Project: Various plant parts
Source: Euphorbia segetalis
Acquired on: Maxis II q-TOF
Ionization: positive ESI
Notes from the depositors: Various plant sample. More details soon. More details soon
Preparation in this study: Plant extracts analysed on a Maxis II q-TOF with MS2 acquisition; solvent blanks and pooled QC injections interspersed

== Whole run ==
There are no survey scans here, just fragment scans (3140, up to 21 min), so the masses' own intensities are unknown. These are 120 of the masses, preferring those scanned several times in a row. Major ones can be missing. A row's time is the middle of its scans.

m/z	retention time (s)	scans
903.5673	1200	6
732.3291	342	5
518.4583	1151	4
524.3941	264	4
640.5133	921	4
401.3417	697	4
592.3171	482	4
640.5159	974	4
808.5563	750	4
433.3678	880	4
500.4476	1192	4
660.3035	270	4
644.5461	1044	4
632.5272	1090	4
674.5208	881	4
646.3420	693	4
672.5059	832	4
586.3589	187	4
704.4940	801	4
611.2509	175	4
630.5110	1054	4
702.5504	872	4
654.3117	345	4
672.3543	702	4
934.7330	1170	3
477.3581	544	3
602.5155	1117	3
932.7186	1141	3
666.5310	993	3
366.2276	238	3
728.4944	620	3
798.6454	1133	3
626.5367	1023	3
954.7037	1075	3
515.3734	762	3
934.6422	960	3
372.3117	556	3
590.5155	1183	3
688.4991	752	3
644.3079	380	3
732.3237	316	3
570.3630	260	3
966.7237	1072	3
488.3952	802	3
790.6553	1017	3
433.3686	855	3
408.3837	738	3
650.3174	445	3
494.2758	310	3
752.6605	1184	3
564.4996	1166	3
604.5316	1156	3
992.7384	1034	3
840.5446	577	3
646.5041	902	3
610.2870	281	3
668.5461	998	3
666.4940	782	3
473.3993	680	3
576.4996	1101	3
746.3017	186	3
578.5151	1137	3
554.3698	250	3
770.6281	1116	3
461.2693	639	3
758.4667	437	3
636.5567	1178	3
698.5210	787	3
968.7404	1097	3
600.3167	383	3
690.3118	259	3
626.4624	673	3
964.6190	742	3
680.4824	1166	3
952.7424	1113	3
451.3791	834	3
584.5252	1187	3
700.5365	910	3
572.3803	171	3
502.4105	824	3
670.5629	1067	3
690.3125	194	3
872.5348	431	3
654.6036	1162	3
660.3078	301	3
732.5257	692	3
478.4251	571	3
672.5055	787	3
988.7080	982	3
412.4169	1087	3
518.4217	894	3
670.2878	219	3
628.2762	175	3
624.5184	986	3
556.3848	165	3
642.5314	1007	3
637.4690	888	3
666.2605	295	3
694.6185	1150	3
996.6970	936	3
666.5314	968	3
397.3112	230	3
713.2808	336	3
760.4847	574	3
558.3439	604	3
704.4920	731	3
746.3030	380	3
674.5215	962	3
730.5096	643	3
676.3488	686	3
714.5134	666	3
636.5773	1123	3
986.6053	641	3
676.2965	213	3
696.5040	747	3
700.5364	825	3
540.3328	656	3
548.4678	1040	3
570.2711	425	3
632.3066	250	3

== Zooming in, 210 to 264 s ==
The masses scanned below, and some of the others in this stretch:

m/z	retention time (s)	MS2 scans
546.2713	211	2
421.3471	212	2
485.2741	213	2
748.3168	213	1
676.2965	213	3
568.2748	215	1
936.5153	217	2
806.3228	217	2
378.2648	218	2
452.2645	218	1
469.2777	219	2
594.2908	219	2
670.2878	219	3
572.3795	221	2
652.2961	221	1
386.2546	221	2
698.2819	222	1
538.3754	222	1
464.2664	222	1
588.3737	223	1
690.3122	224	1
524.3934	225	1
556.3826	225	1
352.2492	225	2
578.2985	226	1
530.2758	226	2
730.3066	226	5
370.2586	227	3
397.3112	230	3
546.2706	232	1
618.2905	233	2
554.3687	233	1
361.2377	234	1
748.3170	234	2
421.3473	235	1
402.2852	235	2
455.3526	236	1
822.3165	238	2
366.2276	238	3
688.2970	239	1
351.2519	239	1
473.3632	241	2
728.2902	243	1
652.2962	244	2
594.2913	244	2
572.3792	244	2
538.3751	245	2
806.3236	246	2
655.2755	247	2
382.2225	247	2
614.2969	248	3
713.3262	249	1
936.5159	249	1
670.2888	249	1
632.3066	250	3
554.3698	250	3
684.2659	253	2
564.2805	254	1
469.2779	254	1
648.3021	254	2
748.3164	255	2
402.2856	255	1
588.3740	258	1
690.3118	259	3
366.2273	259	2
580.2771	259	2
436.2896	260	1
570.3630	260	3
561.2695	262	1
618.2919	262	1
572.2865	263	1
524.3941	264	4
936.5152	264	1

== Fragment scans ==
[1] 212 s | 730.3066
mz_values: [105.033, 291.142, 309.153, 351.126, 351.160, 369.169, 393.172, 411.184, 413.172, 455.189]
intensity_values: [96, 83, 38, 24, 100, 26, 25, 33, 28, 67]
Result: Ion formula C37H48NO14+; adduct and structure open. Estimated probability 1.00.
Peak assignments: 455.189 C22H31O10+ | 413.172 C27H25O4+ | 411.184 C17H31O11+ | 393.172 C27H23NO2+• | 369.169 C22H25O5+ | 351.160 C22H23O4+ | 351.126 C14H23O10+ | 309.153 C13H25O8+ | 291.142 C13H23O7+ | 105.033 C7H5O+

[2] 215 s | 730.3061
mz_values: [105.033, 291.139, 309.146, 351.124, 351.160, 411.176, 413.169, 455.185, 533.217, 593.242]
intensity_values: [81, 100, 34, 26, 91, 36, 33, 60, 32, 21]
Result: Ion formula C37H48NO14+; adduct and structure open. Estimated probability 1.00.
Peak assignments: 593.242 C36H35NO7+• | 533.217 C31H33O8+ (loss of C6H15NO6) | 351.160 C25H21NO+• | 351.124 C24H17NO2+• | 309.146 C20H21O3+ | 105.033 C7H5O+

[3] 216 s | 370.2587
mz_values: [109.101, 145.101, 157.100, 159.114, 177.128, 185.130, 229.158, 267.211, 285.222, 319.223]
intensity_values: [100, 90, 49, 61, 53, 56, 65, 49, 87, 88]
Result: Tentative composition C20H36NO5+. This ion alone may not settle the call.

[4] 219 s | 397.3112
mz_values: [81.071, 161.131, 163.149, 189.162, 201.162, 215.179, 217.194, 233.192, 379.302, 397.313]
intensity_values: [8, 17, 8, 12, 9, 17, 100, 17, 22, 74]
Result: Low-mass fragments fit 161.131 C12H17+. No confident formula. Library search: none.

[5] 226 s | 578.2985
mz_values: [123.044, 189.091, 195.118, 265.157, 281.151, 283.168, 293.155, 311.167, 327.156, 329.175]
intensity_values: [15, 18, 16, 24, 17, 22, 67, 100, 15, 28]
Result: Tentative composition C30H44NO10+. A better scan would help confirm this. Estimated probability 0.84.
Peak assignments: 329.175 C20H25O4+ | 311.167 C23H21N+• | 283.168 C19H23O2+ | 189.091 C12H13O2+ | 123.044 C7H7O2+

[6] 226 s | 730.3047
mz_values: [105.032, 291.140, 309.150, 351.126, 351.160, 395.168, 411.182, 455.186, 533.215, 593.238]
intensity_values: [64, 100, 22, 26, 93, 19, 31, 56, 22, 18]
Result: Ion formula C37H48NO14+; adduct and structure open. Estimated probability 1.00.
Peak assignments: 593.238 C33H37O10+ (loss of C4H11NO4) | 533.215 C31H33O8+ (loss of C6H15NO6) | 411.182 C27H25NO3+• | 395.168 C20H27O8+ | 351.160 C25H21NO+• | 351.126 C14H23O10+ | 309.150 C23H19N+• | 105.032 C7H5O+

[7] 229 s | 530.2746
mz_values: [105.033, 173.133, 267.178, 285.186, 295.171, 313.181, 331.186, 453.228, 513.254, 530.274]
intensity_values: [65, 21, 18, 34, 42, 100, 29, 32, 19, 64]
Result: Tentative composition C29H40NO8+. This ion alone may not settle the call.

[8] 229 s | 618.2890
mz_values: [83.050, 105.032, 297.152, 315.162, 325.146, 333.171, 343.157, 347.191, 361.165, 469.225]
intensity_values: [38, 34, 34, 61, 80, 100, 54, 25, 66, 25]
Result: Ion formula C32H44NO11+; adduct and structure open. Estimated probability 1.00.
Peak assignments: 469.225 C30H31NO4+• | 361.165 C20H25O6+ | 333.171 C22H23NO2+• | 325.146 C23H19NO+• | 315.162 C22H21NO+• | 297.152 C22H19N+•

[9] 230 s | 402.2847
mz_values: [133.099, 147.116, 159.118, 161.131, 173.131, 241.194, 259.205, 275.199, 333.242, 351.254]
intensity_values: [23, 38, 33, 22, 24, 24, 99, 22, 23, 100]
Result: Likely formula C21H36O6 ([M+NH4]+, ion C21H40NO6+). Estimated probability 0.98.
Peak assignments: 275.199 C18H27O2+ | 259.205 C18H27O+ | 241.194 C18H25+ | 147.116 C11H15+

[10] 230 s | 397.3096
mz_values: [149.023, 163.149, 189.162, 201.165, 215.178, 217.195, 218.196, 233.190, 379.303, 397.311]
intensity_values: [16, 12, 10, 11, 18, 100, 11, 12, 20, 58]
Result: Tentative composition C27H41O2+. This spectrum alone may not be enough to confirm it. Estimated probability 0.63.
Peak assignments: 397.311 C27H41O2+ (precursor) | 233.190 C16H25O+ (loss of C11H16O) | 217.195 C16H25+ (loss of C11H16O2) | 189.162 C14H21+

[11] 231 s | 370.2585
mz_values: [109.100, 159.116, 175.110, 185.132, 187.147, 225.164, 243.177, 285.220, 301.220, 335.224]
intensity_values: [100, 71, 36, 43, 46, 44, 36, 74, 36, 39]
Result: Tentative composition C20H36NO5+.

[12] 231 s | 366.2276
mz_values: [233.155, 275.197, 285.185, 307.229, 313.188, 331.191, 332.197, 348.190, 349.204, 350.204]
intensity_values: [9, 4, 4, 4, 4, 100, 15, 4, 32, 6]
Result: Likely formula C20H28O5 ([M+NH4]+, ion C20H32NO5+). Estimated probability 0.92.
Peak assignments: 332.197 C20H28O4+• | 331.191 C20H27O4+ (loss of H2O + NH3) | 285.185 C19H25O2+

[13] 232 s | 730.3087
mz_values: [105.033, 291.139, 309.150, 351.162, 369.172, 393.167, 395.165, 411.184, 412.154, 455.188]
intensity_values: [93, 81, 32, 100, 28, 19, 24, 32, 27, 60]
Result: Ion formula C37H48NO14+; adduct and structure open. Estimated probability 1.00.
Peak assignments: 411.184 C17H31O11+ | 395.165 C30H21N+• | 393.167 C24H25O5+ | 369.172 C25H23NO2+• | 351.162 C25H21NO+• | 309.150 C23H19N+• | 105.033 C7H5O+

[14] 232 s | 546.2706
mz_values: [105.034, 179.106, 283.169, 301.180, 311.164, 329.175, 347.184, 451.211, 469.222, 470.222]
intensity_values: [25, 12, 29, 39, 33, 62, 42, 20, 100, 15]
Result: Likely formula C29H36O9 ([M+NH4]+, ion C29H40NO9+). Estimated probability 0.98.
Peak assignments: 469.222 C27H33O7+ (loss of C2H7NO2) | 451.211 C27H31O6+ | 347.184 C20H27O5+ (loss of C9H13NO4) | 329.175 C20H25O4+ | 311.164 C20H23O3+ | 301.180 C19H25O3+ | 283.169 C19H23O2+ | 179.106 C11H15O2+ | 105.034 C7H5O+

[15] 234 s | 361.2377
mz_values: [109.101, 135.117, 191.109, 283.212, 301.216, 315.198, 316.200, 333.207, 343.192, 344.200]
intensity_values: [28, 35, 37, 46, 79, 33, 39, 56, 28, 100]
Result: Tentative composition C22H33O4+.

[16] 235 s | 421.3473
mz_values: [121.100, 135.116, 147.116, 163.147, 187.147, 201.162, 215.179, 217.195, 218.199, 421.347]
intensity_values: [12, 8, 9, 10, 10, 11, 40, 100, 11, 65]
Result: Ion formula C30H45O+; adduct and structure open. Estimated probability 1.00.
Peak assignments: 421.347 C30H45O+ (precursor) | 217.195 C16H25+ | 215.179 C16H23+ | 187.147 C14H19+ | 163.147 C12H19+ | 147.116 C11H15+ | 135.116 C10H15+

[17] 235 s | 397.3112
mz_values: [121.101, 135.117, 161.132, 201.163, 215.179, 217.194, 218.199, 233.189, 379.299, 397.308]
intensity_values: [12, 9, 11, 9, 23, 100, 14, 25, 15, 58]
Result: Tentative composition C27H41O2+. Estimated probability 0.72.
Peak assignments: 397.308 C27H41O2+ (precursor) | 379.299 C27H39O+ (loss of H2O) | 233.189 C16H25O+ (loss of C11H16O) | 217.194 C16H25+ (loss of C11H16O2) | 215.179 C16H23+ (loss of C11H18O2) | 201.163 C15H21+ (loss of C12H20O2) | 161.132 C12H17+ | 135.117 C10H15+

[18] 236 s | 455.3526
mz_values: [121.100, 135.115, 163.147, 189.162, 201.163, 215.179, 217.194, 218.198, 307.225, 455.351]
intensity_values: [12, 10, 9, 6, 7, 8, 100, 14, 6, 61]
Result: Ion formula C30H47O3+; adduct and structure open. Estimated probability 1.00.
Peak assignments: 455.351 C30H47O3+ (precursor) | 307.225 C19H31O3+ (loss of C11H16) | 217.194 C16H25+ | 215.179 C16H23+ | 201.163 C15H21+ | 163.147 C12H19+

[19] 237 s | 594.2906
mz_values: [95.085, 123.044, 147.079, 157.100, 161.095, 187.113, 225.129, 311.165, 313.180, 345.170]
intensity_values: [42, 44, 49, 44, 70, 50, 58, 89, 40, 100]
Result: Ion formula C30H44NO11+; adduct and structure open. Estimated probability 0.97.
Peak assignments: 345.170 C20H25O5+ | 313.180 C20H25O3+ | 311.165 C23H21N+• | 161.095 C11H13O+ | 157.100 C12H13+ | 123.044 C7H7O2+ | 95.085 C7H11+

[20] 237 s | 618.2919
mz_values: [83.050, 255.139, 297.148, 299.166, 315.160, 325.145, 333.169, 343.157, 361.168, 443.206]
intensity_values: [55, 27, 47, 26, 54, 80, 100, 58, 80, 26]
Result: Ion formula C32H44NO11+; adduct and structure open. Estimated probability 1.00.
Peak assignments: 443.206 C25H31O7+ (loss of C7H13NO4) | 361.168 C13H29O11+ | 333.169 C19H25O5+ | 325.145 C23H19NO+• | 315.160 C22H21NO+• | 299.166 C22H21N+• | 297.148 C19H21O3+

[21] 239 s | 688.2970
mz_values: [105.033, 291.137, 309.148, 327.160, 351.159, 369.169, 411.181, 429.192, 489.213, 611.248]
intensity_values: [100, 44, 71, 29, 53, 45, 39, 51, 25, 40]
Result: Ion formula C35H46NO13+; adduct and structure open. Estimated probability 1.00.
Peak assignments: 611.248 C33H39O11+ (loss of C2H7NO2) | 369.169 C22H25O5+ | 351.159 C22H23O4+ | 327.160 C20H23O4+ | 309.148 C20H21O3+ | 291.137 C20H19O2+ | 105.033 C7H5O+

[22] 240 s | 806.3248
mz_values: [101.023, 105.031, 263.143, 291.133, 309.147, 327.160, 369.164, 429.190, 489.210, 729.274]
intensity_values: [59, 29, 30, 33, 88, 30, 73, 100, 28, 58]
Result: Ion formula C39H52NO17+; adduct and structure open. Estimated probability 1.00.
Peak assignments: 729.274 C37H45O15+ (loss of C2H7NO2) | 489.210 C26H33O9+ | 429.190 C24H29O7+ | 369.164 C29H21+ | 327.160 C23H21NO+• | 309.147 C20H21O3+ | 263.143 C19H19O+ | 101.023 C4H5O3+

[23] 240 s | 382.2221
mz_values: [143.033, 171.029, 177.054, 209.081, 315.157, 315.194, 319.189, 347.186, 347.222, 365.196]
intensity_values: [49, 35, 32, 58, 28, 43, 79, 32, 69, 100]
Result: Likely formula C20H28O6 ([M+NH4]+, ion C20H32NO6+). Estimated probability 0.92.
Peak assignments: 365.196 C20H29O6+ (loss of NH3) | 347.186 C20H27O5+ (loss of H2O + NH3) | 319.189 C19H27O4+ (loss of CH5NO2) | 315.157 C19H23O4+ | 209.081 C11H13O4+ (loss of C9H19NO2) | 177.054 C10H9O3+ | 171.029 C7H7O5+ | 143.033 C6H7O4+

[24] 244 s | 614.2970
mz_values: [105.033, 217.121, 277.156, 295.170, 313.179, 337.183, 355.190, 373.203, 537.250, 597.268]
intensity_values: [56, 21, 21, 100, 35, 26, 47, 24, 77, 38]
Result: Ion formula C33H44NO10+; adduct and structure open. Estimated probability 1.00.
Peak assignments: 597.268 C33H41O10+ (loss of NH3) | 373.203 C25H27NO2+• | 355.190 C22H27O4+ | 337.183 C25H23N+• | 313.179 C20H25O3+ | 217.121 C14H17O2+ | 105.033 C7H5O+

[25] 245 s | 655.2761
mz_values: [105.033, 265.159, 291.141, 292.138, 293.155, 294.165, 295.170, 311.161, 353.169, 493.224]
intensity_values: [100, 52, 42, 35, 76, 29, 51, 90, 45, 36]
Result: Tentative composition C35H43O12+. This ion alone may not settle the call.

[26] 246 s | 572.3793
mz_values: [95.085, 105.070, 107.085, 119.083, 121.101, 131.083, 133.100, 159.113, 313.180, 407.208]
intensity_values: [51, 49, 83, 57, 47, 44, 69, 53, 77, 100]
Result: Tentative composition C30H54NO9+. A better scan would help confirm this.

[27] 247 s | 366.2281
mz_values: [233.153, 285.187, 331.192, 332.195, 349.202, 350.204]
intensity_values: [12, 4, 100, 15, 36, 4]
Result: Likely formula C20H28O5 ([M+NH4]+, ion C20H32NO5+).

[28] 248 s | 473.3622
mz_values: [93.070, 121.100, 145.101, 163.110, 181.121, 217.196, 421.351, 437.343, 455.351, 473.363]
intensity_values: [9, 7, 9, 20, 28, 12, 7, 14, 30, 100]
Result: Ion formula C30H49O4+; adduct and structure open. A better scan would help confirm this.

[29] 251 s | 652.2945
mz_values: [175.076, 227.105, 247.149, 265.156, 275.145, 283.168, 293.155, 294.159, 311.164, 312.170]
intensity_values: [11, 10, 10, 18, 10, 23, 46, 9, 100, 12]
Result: Tentative composition C32H46NO13+. This ion alone may not settle the call. Estimated probability 0.67.
Peak assignments: 311.164 C20H23O3+ | 283.168 C19H23O2+ | 175.076 C11H11O2+

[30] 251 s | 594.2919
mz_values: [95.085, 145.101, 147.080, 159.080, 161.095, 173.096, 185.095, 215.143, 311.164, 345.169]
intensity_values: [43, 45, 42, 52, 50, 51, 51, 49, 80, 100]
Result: Ion formula C30H44NO11+; adduct and structure open. Estimated probability 0.97.
Peak assignments: 345.169 C20H25O5+ | 311.164 C20H23O3+ | 215.143 C15H19O+ | 185.095 C13H13O+ | 173.096 C12H13O+ | 161.095 C11H13O+ | 159.080 C11H11O+ | 147.080 C10H11O+ | 145.101 C11H13+ | 95.085 C7H11+

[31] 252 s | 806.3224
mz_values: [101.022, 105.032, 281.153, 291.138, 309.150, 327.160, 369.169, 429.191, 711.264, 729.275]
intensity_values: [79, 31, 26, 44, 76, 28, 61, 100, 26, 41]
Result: Ion formula C39H52NO17+; adduct and structure open. Estimated probability 1.00.
Peak assignments: 729.275 C37H45O15+ (loss of C2H7NO2) | 711.264 C37H43O14+ | 429.191 C24H29O7+ | 369.169 C22H25O5+ | 327.160 C23H21NO+• | 309.150 C23H19N+• | 291.138 C20H19O2+ | 281.153 C19H21O2+ | 101.022 C4H5O3+

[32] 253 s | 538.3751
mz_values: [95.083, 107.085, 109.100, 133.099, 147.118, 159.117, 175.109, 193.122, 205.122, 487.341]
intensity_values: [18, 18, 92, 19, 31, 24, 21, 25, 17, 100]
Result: Likely formula C30H48O7 ([M+NH4]+, ion C30H52NO7+).

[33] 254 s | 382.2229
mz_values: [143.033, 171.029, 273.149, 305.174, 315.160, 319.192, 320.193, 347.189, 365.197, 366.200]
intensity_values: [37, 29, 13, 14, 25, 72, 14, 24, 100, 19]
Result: Likely formula C20H28O6 ([M+NH4]+, ion C20H32NO6+). Estimated probability 0.96.
Peak assignments: 365.197 C20H29O6+ (loss of NH3) | 305.174 C18H25O4+ (loss of C2H7NO2) | 171.029 C7H7O5+ | 143.033 C6H7O4+

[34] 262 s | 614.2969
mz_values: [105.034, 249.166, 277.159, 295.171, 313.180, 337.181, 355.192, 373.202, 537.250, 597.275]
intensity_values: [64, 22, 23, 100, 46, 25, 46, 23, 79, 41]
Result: Ion formula C33H44NO10+; adduct and structure open.

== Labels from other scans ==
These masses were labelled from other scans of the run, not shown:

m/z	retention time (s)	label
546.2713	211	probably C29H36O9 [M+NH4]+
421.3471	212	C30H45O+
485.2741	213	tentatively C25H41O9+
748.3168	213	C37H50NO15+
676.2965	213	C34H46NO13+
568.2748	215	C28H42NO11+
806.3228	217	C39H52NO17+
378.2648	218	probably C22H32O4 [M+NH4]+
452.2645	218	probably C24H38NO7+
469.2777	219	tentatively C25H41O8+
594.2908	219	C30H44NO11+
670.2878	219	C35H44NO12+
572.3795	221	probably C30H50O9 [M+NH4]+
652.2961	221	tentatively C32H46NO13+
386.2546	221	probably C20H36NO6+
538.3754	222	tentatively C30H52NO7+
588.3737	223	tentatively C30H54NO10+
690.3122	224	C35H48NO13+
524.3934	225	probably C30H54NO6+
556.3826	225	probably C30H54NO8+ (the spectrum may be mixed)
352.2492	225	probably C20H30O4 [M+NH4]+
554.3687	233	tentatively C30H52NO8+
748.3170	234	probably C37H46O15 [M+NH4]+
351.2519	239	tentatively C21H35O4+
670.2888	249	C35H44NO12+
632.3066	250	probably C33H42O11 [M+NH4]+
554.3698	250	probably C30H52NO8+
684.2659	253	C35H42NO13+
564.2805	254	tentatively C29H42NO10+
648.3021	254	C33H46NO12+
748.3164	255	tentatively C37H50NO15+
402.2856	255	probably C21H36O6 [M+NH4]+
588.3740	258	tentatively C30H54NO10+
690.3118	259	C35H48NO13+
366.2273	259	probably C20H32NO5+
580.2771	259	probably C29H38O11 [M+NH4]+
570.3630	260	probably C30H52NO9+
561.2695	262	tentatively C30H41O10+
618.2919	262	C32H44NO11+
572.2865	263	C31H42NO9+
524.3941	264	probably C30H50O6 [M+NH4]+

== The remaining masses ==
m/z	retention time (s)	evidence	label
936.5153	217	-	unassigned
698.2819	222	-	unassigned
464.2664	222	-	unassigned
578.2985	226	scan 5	tentatively C30H44NO10+
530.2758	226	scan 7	tentatively C29H40NO8+
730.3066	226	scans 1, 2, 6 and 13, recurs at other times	C37H48NO14+ (perhaps background, or a peak's tail)
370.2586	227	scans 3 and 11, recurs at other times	tentatively C20H36NO5+ (perhaps background, or a peak's tail)
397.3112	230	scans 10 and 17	tentatively C27H41O2+
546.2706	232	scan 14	probably C29H36O9 [M+NH4]+
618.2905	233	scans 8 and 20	C32H44NO11+
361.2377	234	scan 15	tentatively C22H33O4+
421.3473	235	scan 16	C30H45O+
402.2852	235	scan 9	probably C21H36O6 [M+NH4]+
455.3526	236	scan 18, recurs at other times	C30H47O3+ (perhaps background, or a peak's tail)
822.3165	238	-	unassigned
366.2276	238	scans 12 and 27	probably C20H28O5 [M+NH4]+
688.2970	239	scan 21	C35H46NO13+
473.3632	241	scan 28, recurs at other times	probably C30H49O4+ (perhaps background, or a peak's tail)
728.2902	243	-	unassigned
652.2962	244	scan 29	tentatively C32H46NO13+
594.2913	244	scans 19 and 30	C30H44NO11+
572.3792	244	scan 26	tentatively C30H54NO9+
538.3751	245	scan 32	probably C30H48O7 [M+NH4]+
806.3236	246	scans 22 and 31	C39H52NO17+
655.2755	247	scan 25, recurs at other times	tentatively C35H43O12+ (perhaps background, or a peak's tail)
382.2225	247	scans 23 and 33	probably C20H28O6 [M+NH4]+
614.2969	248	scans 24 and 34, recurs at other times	C33H44NO10+ (perhaps background, or a peak's tail)
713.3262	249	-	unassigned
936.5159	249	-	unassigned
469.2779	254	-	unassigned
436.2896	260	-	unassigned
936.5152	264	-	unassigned